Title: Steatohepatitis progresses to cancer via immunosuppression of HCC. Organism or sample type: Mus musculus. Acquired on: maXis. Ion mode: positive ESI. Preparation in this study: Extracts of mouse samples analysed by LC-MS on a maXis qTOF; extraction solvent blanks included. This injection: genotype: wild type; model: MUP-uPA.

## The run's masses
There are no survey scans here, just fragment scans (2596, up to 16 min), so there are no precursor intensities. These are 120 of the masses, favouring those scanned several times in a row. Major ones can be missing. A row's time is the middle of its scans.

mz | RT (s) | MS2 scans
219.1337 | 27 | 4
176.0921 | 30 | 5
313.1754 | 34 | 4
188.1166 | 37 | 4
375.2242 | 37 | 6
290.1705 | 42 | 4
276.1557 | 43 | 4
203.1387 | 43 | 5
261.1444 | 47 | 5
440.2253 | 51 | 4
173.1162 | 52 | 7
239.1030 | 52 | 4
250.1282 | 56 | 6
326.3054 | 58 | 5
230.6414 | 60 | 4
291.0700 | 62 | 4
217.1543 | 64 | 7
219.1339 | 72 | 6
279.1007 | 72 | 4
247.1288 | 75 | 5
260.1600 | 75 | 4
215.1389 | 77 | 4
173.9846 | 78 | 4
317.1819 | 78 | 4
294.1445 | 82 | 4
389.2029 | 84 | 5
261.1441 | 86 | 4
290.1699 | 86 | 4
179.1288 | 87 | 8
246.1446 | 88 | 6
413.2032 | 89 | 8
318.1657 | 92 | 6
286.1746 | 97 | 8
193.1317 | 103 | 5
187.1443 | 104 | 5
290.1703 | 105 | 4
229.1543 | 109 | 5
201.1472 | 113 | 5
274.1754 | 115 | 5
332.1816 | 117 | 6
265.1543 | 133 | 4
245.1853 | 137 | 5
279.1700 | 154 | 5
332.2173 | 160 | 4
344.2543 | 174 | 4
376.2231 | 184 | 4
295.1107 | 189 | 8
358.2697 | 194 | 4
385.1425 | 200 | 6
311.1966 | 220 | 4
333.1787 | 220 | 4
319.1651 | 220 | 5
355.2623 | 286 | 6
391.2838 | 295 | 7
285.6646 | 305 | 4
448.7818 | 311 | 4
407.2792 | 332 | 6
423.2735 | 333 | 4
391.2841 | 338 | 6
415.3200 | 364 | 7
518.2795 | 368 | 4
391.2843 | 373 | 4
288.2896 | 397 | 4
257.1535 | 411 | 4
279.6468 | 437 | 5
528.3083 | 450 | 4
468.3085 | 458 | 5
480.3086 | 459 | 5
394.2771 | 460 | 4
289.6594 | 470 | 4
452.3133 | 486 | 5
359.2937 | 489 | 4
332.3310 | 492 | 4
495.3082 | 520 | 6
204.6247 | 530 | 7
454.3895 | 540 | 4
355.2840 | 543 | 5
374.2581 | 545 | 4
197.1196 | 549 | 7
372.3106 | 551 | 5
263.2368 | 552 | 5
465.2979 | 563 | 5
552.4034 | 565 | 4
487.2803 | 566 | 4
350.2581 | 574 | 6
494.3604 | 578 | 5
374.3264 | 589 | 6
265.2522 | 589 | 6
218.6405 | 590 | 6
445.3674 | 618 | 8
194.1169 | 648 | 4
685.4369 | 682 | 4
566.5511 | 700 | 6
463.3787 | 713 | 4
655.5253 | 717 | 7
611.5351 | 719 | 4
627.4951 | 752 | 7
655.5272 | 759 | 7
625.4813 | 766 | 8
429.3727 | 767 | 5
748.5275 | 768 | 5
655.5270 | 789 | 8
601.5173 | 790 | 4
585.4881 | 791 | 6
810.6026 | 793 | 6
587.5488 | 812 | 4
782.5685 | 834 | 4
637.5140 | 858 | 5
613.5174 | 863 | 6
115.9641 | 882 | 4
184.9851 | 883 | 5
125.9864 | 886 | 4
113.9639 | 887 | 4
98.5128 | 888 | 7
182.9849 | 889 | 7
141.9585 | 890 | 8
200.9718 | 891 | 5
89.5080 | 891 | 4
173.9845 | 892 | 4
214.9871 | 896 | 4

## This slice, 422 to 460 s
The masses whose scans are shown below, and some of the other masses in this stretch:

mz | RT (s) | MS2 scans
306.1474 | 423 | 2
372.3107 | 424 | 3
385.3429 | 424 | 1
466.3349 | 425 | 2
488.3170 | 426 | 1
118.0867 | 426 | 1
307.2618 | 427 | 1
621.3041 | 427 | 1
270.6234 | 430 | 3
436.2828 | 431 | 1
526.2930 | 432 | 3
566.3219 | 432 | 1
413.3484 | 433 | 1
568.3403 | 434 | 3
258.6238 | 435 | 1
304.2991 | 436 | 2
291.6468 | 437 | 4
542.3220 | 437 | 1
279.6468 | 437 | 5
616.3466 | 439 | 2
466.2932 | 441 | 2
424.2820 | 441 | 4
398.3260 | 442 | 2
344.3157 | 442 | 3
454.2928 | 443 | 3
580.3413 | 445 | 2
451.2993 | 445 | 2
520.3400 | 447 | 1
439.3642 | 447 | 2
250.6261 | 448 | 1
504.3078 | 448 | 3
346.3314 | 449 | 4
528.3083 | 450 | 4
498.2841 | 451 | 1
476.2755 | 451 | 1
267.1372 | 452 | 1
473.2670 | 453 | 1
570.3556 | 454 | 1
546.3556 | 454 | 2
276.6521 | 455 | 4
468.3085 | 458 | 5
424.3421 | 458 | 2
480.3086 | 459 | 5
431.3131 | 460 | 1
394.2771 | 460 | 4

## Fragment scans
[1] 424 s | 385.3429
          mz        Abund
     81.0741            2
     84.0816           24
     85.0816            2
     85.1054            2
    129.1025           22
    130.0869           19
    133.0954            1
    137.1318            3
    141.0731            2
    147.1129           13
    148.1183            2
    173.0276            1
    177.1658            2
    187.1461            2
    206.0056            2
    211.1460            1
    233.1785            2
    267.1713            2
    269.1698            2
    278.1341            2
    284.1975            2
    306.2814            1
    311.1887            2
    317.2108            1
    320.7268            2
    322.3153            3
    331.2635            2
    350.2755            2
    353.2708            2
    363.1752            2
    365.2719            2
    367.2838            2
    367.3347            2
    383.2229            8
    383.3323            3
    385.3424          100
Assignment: C22H45N2O3+; most likely C22H44N2O3 as [M+H]+. No structure assigned. (p = 0.74).
Peak assignments: m/z 84.0816 C5H10N+; m/z 129.1025 C6H13N2O+; m/z 130.0869 C6H12NO2+; m/z 137.1318 C10H17+; m/z 147.1129 C6H15N2O2+; m/z 385.3424 precursor
Possible structures for C22H44N2O3 [M+H]+ (probability): Lys-C16:0, CCCCCCCCCCCCCCCC(=O)NC(CCCCN)C(=O)O 0.17; 2-amino-6-(hexadecanoylamino)hexanoic acid, CCCCCCCCCCCCCCCC(=O)NCCCCC(N)C(=O)O 0.13; other 0.70

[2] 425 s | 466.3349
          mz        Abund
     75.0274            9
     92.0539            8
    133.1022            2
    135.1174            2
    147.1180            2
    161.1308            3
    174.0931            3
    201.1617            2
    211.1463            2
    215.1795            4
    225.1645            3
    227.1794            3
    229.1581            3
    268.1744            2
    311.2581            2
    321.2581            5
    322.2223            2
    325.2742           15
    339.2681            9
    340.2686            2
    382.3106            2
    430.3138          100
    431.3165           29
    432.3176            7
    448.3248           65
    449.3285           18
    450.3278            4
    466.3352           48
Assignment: [M+H]+ of C27H47NO3S; a weak lead is CSCCNC(=O)CCC(C)C1CCC2C3CCC4CC(O)CCC4(C)C3CC(O)C12C or something close to it. (p = 0.52).
Peak assignments: m/z 75.0274 C3H7S+; m/z 92.0539 C3H10NS+; m/z 321.2581 C24H33+; m/z 325.2742 C20H37O3+; m/z 339.2681 C24H35O+; m/z 430.3138 C27H44NOS+ (loss of 2 H2O); m/z 448.3248 C27H46NO2S+ (loss of H2O); m/z 466.3352 precursor
Possible structures for C27H47NO3S [M+H]+ (probability): CSCCNC(=O)CCC(C)C1CCC2C3CCC4CC(O)CCC4(C)C3CC(O)C12C 0.41; CSCCNC(=O)CCC(C)C1CCC2C3C(O)CC4CC(O)CCC4(C)C3CCC12C 0.21; other 0.38

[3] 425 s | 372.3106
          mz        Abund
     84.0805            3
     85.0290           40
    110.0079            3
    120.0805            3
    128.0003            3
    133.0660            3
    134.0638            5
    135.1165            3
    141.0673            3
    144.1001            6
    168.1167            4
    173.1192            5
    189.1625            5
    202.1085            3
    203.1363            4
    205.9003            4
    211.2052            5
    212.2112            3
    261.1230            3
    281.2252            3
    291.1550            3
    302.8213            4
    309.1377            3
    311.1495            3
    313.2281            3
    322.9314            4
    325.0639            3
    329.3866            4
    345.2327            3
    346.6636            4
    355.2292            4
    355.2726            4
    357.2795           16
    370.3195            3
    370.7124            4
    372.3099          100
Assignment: Ion formula C21H42NO4+; adduct and structure open.

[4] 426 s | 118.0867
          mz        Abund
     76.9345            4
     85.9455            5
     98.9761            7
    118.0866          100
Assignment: Ion formula probably C5H12NO2+. This scan alone may not settle the call.

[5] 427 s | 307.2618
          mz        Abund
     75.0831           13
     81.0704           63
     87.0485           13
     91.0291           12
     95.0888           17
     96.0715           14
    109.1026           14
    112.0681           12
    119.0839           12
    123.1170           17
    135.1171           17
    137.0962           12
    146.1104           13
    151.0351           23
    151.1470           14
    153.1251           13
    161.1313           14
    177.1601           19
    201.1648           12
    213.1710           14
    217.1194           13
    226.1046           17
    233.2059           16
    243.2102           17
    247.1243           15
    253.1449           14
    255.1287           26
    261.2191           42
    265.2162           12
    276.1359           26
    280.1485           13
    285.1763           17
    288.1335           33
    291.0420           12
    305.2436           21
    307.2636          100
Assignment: Ion formula C20H35O2+; adduct and structure open. This scan alone may not settle the call.

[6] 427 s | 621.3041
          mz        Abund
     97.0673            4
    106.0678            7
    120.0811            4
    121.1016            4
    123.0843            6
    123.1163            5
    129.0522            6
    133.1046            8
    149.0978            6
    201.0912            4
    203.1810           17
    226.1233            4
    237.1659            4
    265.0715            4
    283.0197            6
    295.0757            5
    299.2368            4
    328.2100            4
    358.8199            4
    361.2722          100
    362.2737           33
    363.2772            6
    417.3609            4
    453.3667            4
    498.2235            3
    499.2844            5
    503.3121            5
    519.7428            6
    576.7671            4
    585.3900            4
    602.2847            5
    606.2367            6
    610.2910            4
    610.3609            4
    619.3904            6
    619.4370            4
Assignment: Ion formula C29H50O12P+; adduct and structure open. This scan alone may not settle the call.

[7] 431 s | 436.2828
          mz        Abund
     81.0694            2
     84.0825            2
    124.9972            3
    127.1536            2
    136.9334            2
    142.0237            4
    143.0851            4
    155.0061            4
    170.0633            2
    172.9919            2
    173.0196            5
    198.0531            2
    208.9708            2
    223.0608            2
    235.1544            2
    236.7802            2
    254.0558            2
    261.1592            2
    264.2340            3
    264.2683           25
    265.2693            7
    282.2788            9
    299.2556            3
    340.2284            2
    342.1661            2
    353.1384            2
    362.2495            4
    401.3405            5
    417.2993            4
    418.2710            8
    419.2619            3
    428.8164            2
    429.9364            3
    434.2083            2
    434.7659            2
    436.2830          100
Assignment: A weak lead: LPE O-16:2, C21H42NO6P, [M+H]+.

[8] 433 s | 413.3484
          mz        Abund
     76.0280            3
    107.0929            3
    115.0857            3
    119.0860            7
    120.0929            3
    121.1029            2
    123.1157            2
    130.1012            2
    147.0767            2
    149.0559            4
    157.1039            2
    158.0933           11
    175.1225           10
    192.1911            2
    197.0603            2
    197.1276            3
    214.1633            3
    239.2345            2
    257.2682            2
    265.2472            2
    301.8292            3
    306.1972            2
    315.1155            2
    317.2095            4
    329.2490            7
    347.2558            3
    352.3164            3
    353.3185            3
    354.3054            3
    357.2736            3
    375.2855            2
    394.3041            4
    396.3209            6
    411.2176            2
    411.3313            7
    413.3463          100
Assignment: By mass alone: 147.0767 C5H11N2O3+, 119.0860 C9H11+.

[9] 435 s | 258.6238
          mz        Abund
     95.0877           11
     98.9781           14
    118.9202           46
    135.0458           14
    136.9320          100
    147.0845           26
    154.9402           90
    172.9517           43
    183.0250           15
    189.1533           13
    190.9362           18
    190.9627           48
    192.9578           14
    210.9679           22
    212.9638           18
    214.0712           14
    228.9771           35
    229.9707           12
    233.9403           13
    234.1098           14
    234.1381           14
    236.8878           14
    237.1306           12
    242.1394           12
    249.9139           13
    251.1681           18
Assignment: Reads as inorganic or metal-containing ion. (p = 0.80)

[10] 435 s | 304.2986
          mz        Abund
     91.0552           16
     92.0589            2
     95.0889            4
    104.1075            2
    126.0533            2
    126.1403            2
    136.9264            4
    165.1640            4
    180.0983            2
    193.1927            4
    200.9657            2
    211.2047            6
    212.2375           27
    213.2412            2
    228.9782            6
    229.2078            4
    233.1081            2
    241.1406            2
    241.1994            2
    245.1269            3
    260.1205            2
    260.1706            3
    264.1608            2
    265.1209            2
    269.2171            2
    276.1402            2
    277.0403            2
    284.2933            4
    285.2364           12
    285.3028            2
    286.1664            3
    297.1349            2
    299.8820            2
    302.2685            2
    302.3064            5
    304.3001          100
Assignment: Ion formula probably C21H38N+.

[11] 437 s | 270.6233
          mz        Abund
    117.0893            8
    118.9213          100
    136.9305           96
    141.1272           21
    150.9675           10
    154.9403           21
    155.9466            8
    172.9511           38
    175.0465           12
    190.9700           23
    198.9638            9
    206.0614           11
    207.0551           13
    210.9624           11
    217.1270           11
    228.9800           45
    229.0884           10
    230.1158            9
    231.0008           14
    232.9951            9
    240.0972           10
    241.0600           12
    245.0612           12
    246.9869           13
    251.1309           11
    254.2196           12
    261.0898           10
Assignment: Reads as inorganic or metal-containing ion. This scan alone may not settle the call. (p = 0.77)

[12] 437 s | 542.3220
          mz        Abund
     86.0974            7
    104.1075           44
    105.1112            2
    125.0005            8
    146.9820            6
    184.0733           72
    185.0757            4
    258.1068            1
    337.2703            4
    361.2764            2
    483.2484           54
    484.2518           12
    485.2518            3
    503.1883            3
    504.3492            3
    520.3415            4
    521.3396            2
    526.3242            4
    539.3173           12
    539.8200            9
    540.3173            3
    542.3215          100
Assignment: Ion formula C26H50NNaO7P+; adduct and structure open. (p = 0.97).
Peak assignments: m/z 86.0974 C5H12N+; m/z 104.1075 C5H14NO+; m/z 146.9820 C2H5NaO4P+; m/z 483.2484 C23H41NaO7P+ (loss of C3H9N); m/z 542.3215 precursor

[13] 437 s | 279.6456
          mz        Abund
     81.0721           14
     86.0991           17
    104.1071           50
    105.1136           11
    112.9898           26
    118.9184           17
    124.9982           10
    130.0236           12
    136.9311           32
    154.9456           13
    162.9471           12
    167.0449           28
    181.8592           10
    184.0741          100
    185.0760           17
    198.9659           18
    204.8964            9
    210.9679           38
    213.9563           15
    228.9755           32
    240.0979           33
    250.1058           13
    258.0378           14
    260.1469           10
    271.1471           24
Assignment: Not annotated.

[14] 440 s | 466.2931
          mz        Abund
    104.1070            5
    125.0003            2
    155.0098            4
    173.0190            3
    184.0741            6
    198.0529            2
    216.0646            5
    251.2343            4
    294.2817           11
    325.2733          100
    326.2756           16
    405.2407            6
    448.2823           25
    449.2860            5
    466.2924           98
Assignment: Ion formula C22H45NO7P+; adduct and structure open. (p = 1.00).
Peak assignments: m/z 104.1070 C5H14NO+; m/z 184.0741 C5H15NO4P+; m/z 325.2733 C20H37O3+; m/z 405.2407 C20H38O6P+ (loss of C2H7NO); m/z 448.2823 C22H43NO6P+ (loss of H2O); m/z 466.2924 precursor

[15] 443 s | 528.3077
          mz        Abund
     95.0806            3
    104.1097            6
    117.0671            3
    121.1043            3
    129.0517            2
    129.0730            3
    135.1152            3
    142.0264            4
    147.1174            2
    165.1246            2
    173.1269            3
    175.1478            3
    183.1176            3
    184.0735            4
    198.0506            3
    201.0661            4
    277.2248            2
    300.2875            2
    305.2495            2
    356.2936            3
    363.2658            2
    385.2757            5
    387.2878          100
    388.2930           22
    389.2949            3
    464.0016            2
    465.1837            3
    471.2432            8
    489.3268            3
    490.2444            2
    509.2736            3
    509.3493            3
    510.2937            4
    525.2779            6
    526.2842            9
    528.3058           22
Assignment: Lipid: LPE 22:5 (C27H46NO7P, [M+H]+).
Peak assignments: m/z 142.0264 C2H9NO4P+; m/z 385.2757 C25H37O3+; m/z 528.3058 precursor

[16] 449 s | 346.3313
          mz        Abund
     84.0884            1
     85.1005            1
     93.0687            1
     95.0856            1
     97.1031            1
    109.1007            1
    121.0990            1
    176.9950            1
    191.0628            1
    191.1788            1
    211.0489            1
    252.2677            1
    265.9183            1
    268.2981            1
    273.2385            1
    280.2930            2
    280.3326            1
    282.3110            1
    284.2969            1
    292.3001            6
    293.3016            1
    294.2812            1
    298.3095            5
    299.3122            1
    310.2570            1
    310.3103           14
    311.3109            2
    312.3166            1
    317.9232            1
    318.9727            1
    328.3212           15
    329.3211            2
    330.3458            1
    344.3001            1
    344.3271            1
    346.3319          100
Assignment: C20H44NO3+; most likely C20H43NO3 as [M+H]+. No structure assigned. (p = 0.96).
Peak assignments: m/z 85.1005 C6H13+; m/z 95.0856 C7H11+; m/z 109.1007 C8H13+; m/z 292.3001 C20H38N+ (loss of 3 H2O); m/z 310.3103 C20H40NO+ (loss of 2 H2O); m/z 328.3212 C20H42NO2+ (loss of H2O)

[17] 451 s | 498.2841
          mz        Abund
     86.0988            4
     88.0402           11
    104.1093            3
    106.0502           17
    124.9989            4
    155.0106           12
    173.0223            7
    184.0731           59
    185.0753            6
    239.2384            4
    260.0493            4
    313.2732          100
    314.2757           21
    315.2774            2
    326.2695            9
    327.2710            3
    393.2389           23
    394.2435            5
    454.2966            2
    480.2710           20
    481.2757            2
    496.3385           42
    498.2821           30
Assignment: A weak lead: LPS 16:0, C22H44NO9P, [M+H]+. (p = 0.68).
Peak assignments: m/z 88.0402 C3H6NO2+; m/z 106.0502 C3H8NO3+; m/z 155.0106 C3H8O5P+; m/z 184.0731 C5H15NO4P+; m/z 313.2732 C19H37O3+; m/z 326.2695 C19H36NO3+; m/z 480.2710 C22H43NO8P+ (loss of H2O); m/z 498.2821 precursor

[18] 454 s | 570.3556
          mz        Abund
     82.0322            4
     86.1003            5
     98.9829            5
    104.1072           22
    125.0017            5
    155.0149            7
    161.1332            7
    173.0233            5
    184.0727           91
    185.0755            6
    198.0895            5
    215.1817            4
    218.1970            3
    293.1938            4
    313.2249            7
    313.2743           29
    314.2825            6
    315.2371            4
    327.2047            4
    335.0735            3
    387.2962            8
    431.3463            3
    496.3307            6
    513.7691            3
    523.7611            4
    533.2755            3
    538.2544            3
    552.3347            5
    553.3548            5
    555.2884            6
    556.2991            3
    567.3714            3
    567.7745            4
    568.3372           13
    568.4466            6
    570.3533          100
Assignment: [M+H]+ of LPC 22:5, C30H52NO7P (rule-based lipid annotation).
Peak assignments: m/z 104.1072 C5H14NO+; m/z 161.1332 C12H17+; m/z 184.0727 C5H15NO4P+; m/z 198.0895 C6H17NO4P+; m/z 313.2743 C19H37O3+; m/z 570.3533 precursor

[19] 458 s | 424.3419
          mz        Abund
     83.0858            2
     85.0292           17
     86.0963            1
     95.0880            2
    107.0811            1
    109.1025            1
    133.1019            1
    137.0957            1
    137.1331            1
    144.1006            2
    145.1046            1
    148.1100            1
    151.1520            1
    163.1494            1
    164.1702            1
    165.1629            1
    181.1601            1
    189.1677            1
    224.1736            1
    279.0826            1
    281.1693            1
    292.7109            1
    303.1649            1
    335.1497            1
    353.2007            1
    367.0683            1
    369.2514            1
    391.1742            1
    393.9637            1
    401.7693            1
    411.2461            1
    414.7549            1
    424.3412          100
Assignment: Ion formula C25H46NO4+; adduct and structure open. (p = 0.99).
Peak assignments: m/z 83.0858 C6H11+; m/z 85.0292 C4H5O2+; m/z 137.0957 C9H13O+; m/z 137.1331 C10H17+; m/z 163.1494 C12H19+; m/z 424.3412 precursor

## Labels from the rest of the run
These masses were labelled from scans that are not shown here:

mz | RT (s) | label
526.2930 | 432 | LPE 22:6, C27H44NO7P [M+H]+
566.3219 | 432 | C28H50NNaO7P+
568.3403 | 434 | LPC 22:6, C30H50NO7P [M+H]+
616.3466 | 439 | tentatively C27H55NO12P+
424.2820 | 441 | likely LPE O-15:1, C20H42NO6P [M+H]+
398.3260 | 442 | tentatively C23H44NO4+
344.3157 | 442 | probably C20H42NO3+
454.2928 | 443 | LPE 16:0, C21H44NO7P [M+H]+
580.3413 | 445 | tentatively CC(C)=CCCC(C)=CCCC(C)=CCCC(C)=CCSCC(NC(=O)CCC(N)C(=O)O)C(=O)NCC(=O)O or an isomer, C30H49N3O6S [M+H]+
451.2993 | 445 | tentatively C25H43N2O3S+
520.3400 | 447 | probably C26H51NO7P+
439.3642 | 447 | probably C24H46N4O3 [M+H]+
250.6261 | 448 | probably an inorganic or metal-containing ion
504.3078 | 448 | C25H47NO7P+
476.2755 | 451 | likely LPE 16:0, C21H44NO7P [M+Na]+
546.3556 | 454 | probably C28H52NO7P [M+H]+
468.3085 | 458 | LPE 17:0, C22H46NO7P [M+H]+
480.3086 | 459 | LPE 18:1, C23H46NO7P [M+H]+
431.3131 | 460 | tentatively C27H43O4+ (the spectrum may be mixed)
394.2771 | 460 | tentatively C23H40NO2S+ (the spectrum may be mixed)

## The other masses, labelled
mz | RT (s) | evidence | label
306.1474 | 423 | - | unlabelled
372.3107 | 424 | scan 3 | probably C21H42NO4+
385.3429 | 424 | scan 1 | probably C22H44N2O3 [M+H]+
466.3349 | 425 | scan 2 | tentatively CSCCNC(=O)CCC(C)C1CCC2C3CCC4CC(O)CCC4(C)C3CC(O)C12C or an isomer, C27H47NO3S [M+H]+
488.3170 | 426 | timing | probably [M+Na]+ of the molecule that gives 466.3349 (C27H47NO3S)
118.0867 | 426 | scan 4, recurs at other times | tentatively C5H12NO2+ (perhaps background, or a peak's tail)
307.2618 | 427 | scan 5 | probably C20H35O2+
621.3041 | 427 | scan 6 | probably C29H50O12P+
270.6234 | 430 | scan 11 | probably an inorganic or metal-containing ion
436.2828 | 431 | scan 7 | tentatively LPE O-16:2, C21H42NO6P [M+H]+
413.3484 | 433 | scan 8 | unlabelled
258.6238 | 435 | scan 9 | probably an inorganic or metal-containing ion
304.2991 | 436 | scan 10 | tentatively C21H38N+
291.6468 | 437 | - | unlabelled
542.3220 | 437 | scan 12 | C26H50NNaO7P+
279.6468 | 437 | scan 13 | unlabelled
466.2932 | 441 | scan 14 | C22H45NO7P+
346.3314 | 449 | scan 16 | probably C20H43NO3 [M+H]+
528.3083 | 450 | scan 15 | LPE 22:5, C27H46NO7P [M+H]+
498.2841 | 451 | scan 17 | tentatively LPS 16:0, C22H44NO9P [M+H]+
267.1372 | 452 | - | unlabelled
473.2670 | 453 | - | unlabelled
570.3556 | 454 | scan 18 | LPC 22:5, C30H52NO7P [M+H]+
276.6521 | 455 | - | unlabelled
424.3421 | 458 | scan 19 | C25H46NO4+

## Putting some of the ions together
- At 425 s, 2 masses probably come from one molecule, tentatively CSCCNC(=O)CCC(C)C1CCC2C3CCC4CC(O)CCC4(C)C3CC(O)C12C or an isomer (C27H47NO3S): 466.3349 [M+H]+ and 488.3170 [M+Na]+.